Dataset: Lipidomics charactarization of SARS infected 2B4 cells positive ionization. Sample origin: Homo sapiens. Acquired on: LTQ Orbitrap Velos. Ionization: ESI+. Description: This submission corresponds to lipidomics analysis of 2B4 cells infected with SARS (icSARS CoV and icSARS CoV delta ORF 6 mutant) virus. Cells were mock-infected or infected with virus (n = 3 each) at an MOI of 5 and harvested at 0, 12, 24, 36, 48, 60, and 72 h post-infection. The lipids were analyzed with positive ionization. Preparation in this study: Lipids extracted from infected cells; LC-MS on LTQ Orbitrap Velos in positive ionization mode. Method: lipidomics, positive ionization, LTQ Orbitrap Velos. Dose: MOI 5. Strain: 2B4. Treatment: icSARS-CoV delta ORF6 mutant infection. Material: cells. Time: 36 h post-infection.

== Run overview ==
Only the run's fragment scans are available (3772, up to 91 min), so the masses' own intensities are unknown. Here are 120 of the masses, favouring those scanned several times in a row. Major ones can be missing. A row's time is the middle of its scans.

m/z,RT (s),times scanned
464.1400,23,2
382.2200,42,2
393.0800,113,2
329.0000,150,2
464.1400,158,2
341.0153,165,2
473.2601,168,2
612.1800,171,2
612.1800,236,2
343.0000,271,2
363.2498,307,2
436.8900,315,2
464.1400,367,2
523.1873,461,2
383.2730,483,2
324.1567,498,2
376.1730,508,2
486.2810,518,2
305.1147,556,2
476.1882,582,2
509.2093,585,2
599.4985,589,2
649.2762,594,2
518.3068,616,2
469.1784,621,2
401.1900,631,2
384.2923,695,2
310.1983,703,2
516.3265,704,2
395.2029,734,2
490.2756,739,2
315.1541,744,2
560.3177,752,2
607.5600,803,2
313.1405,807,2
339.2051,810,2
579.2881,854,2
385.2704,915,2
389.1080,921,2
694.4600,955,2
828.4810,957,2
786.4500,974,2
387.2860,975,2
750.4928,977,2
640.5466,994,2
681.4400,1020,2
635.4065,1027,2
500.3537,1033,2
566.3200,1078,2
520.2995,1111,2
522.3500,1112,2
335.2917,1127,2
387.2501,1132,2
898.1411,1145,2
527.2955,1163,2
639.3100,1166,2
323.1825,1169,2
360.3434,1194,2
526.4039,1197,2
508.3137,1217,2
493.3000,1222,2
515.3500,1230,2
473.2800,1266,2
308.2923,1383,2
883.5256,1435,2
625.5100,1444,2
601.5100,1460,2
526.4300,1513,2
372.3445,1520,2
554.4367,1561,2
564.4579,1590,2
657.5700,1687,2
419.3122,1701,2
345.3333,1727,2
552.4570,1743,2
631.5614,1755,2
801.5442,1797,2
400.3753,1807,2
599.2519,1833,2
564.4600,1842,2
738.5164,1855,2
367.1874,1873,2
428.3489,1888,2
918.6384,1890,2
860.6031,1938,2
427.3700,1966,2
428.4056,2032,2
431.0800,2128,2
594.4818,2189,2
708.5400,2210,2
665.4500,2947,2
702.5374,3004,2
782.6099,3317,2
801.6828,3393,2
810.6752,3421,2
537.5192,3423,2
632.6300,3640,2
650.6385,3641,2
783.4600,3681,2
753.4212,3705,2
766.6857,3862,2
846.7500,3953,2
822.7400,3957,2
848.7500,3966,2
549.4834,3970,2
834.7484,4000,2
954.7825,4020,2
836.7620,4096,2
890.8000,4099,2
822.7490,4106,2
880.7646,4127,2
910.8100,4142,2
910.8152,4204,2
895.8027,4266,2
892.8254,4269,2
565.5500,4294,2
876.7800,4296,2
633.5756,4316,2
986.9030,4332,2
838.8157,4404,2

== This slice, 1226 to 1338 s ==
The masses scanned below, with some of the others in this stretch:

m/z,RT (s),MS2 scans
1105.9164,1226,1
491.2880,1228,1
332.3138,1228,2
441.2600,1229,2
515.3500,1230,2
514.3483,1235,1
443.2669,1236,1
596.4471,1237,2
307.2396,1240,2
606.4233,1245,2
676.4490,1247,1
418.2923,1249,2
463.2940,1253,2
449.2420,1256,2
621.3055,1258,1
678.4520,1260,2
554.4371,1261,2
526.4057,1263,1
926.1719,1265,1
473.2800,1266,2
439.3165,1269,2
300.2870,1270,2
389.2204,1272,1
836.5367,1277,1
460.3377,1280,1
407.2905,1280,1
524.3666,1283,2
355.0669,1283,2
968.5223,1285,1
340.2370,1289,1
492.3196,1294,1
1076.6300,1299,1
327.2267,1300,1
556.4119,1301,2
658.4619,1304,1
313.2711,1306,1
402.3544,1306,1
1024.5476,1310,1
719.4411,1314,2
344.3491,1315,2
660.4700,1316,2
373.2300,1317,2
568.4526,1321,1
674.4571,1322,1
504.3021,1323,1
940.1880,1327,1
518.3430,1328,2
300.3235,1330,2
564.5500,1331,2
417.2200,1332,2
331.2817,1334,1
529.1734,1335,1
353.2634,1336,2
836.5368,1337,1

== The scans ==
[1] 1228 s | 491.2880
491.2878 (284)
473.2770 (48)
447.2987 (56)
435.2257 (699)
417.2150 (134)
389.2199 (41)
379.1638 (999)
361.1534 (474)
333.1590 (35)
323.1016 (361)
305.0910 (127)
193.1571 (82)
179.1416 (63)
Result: Mass differences fit C4H8 to 435.2257. Likely formula C28H43O5P ([M+H]+, ion C28H44O5P+). Confidence 0.85.

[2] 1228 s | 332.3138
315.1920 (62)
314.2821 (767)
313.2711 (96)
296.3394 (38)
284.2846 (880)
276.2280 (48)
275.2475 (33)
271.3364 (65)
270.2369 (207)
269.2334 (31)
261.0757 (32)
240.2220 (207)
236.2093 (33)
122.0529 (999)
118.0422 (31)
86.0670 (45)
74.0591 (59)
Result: Best ion formula, uncertain: C19H42NO3+. A better scan would help confirm this.

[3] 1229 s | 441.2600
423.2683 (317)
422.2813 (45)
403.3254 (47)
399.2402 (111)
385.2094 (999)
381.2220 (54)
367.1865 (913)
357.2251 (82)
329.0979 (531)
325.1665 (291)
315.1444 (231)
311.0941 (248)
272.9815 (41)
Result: Ion formula C27H37O5+; adduct and structure open. A better scan would help confirm this. Much of the strong signal is not assigned to this ion.

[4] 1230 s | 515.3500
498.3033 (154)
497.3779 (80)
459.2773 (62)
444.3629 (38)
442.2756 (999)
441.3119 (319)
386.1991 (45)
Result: Best ion formula, uncertain: C31H48NO5+. The selected precursor is its M+1 isotope peak.

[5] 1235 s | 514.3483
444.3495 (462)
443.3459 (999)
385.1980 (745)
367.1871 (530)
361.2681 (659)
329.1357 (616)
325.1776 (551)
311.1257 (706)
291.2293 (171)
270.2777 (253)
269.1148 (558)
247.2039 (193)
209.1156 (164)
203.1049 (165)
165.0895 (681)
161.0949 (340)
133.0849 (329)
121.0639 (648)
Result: Best ion formula, uncertain: C31H48NO5+. Confidence 0.78.

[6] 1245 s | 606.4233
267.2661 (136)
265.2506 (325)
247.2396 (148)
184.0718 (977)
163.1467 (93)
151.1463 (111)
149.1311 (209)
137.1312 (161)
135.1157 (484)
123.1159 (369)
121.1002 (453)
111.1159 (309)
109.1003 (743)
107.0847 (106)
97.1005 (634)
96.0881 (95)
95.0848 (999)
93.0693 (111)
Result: Fragments with one fitting formula: 135.1157 C10H15+, 121.1002 C9H13+, 109.1003 C8H13+, 97.1005 C7H13+, 95.0848 C7H11+. Tentative formulas, best first: C35H61NO5P+, score 0.22.

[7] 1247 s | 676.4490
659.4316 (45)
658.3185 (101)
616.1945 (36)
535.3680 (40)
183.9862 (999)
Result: Tentative formulas, best first: C35H67NO9P+, score 0.42.

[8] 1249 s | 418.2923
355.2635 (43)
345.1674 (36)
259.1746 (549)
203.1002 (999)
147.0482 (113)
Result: Ion formula C25H40NO4+; adduct and structure open. A better scan would help confirm this. Much of the strong signal is not assigned to this ion.

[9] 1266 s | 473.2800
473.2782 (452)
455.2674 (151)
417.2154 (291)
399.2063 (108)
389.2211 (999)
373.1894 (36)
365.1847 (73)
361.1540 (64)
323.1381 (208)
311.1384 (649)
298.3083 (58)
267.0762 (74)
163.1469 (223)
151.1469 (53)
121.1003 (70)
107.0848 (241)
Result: Fragments with one fitting formula: 163.1469 C12H19+, 151.1469 C11H19+, 121.1003 C9H13+, 107.0848 C8H11+.

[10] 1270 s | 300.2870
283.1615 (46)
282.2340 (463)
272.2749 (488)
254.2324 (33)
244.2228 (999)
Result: Ion formula C18H38NO2+; adduct and structure open. Much of the strong signal is not assigned to this ion.

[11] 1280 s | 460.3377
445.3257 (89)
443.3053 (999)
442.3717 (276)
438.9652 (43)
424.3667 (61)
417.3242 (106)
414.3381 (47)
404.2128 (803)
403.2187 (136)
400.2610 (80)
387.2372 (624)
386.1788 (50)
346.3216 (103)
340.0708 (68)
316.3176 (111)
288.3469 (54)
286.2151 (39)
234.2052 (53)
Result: Best ion formula, uncertain: C28H46NO4+.

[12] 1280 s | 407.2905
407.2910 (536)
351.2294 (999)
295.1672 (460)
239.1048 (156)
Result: Mass differences fit C4H8 to 351.2294. Best ion formula, uncertain: C28H39O2+. Confidence 0.71.
Structure candidates for C28H38O2 [M+H]+, most likely first:
CC(C)(C)c1cc2c(c(-c3c(O)c(C(C)(C)C)cc4c3CCCC4)c1O)CCCC2, p=26%
CC(C)=CC1=CC(=C2C=C(C(C)(C)C)C(=O)C(C(C)(C)C)=C2)C=C(C(C)(C)C)C1=O, p=5%
CC(C)C1=CC(=C=C2C=C(C(C)(C)C)C(=O)C(C(C)(C)C)=C2)C=C(C(C)(C)C)C1=O (in silico), p=3%
not listed, p=66%

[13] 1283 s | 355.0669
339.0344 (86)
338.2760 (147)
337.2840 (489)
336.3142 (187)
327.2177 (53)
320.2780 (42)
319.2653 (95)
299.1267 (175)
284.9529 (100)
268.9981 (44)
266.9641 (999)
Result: Reads as siloxane background ion. A better scan would help confirm this. Confidence 0.93.

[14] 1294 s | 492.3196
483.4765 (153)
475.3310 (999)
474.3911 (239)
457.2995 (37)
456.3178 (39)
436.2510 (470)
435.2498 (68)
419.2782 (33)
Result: Best ion formula, uncertain: C28H47NO4P+. This ion alone may not settle the call. Much of the strong signal is not assigned to this ion.

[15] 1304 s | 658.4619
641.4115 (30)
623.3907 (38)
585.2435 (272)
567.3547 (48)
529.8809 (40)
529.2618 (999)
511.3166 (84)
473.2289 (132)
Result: Ion formula C39H64NO7+; adduct and structure open. A better scan would help confirm this. Much of the strong signal is not assigned to this ion.

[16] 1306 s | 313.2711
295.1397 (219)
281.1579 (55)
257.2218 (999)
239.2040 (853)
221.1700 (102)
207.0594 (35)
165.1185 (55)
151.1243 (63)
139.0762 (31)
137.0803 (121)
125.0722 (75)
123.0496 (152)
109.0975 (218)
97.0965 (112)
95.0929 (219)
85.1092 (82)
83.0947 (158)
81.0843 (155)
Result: Ion formula C19H37O3+; adduct and structure open. A better scan would help confirm this. Much of the strong signal is not assigned to this ion.

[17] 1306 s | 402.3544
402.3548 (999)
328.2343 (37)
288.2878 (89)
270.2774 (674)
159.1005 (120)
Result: Best ion formula, uncertain: C23H48NO4+. Confidence 0.72.

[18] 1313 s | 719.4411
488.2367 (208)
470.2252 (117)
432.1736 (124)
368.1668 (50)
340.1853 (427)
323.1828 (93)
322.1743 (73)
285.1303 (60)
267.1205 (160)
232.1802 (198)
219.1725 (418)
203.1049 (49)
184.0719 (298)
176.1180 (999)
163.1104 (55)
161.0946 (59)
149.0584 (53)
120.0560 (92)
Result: Fragments with one fitting formula: 163.1104 C11H15O+. Tentative formulas, best first: C39H63N2O10+, score 0.19.

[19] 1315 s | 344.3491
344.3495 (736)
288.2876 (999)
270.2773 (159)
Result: Mass differences fit C4H8 to 288.2876. Best ion formula, uncertain: C21H46NO2+. Confidence 0.51.

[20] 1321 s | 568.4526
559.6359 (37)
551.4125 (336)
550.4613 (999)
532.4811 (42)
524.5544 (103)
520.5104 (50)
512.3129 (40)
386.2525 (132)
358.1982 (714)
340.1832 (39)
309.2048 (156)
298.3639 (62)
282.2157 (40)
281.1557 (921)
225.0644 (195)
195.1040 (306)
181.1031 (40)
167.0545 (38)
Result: Best ion formula, uncertain: C33H62NO6+. A better scan would help confirm this.

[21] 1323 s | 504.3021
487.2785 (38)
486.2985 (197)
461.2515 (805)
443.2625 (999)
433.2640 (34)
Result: Ion formula C23H48NNaO7P+; adduct and structure open. A better scan would help confirm this.

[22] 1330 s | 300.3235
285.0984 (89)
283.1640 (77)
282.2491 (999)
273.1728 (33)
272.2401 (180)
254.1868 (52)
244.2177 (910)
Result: Ion formula C19H42NO+; adduct and structure open. A better scan would help confirm this.

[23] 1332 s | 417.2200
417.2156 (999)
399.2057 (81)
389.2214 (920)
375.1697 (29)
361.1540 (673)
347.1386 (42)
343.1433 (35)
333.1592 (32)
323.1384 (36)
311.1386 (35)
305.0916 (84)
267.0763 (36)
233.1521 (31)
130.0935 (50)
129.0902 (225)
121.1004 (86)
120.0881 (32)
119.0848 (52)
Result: Fragments with one fitting formula: 129.0902 C7H13O2+, 121.1004 C9H13+, 119.0848 C9H11+.

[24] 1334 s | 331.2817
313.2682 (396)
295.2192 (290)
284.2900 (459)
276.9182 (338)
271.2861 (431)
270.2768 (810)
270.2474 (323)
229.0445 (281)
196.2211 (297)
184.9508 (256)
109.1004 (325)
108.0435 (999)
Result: Best ion formula, uncertain: C19H39O4+.

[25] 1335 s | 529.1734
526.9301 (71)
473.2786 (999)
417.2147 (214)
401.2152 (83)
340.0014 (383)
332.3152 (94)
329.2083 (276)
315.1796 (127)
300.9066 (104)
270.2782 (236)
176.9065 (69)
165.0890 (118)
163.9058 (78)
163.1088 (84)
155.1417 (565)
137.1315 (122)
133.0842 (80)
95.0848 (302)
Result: Fragments with one fitting formula: 155.1417 C10H19O+, 137.1315 C10H17+, 95.0848 C7H11+.

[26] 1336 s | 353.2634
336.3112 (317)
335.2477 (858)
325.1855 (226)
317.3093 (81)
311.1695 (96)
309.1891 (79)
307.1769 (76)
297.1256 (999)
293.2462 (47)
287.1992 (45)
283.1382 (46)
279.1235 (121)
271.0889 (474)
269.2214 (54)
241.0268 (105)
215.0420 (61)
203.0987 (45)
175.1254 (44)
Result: Best ion formula, uncertain: C19H38NaO4+. This ion alone may not settle the call.

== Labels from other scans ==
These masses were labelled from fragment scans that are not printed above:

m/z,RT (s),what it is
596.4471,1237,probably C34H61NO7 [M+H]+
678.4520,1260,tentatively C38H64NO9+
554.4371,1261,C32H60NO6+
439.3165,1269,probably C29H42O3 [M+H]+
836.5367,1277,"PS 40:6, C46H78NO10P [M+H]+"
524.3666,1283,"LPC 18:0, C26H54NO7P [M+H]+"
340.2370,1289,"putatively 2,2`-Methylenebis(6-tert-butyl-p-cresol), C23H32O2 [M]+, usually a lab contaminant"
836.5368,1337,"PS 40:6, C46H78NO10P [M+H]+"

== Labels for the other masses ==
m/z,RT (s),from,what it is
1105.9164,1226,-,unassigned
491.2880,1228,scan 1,probably C28H43O5P [M+H]+
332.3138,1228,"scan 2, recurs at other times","tentatively C19H42NO3+ (perhaps background, or a peak's tail)"
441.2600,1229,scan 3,probably C27H37O5+ (the spectrum may be mixed)
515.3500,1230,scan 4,perhaps an isotope peak of C31H48NO5+
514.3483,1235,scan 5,tentatively C31H48NO5+
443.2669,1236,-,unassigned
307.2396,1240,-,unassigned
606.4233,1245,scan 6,unassigned
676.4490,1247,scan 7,unassigned
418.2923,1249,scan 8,probably C25H40NO4+ (the spectrum may be mixed)
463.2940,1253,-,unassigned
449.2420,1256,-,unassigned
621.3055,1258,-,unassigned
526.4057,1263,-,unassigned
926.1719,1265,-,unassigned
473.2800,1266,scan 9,unassigned
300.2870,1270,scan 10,probably C18H38NO2+ (the spectrum may be mixed)
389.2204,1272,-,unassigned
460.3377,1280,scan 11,tentatively C28H46NO4+
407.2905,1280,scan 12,tentatively C28H39O2+
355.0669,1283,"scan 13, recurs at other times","probably a siloxane background ion (perhaps background, or a peak's tail)"
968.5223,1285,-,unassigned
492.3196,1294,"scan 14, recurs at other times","tentatively C28H47NO4P+ (the spectrum may be mixed) (perhaps background, or a peak's tail)"
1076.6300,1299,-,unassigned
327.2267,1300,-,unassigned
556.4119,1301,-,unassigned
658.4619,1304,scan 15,probably C39H64NO7+ (the spectrum may be mixed)
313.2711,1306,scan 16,probably C19H37O3+ (the spectrum may be mixed)
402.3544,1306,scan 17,tentatively C23H48NO4+
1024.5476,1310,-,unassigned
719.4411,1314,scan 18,unassigned
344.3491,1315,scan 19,tentatively C21H46NO2+
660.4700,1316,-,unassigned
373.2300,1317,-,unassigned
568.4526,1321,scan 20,tentatively C33H62NO6+
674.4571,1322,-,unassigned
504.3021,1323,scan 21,probably C23H48NNaO7P+
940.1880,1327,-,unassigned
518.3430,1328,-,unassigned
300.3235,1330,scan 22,probably C19H42NO+
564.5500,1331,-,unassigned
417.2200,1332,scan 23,unassigned
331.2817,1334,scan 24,tentatively C19H39O4+
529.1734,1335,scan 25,unassigned
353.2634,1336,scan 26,tentatively C19H38NaO4+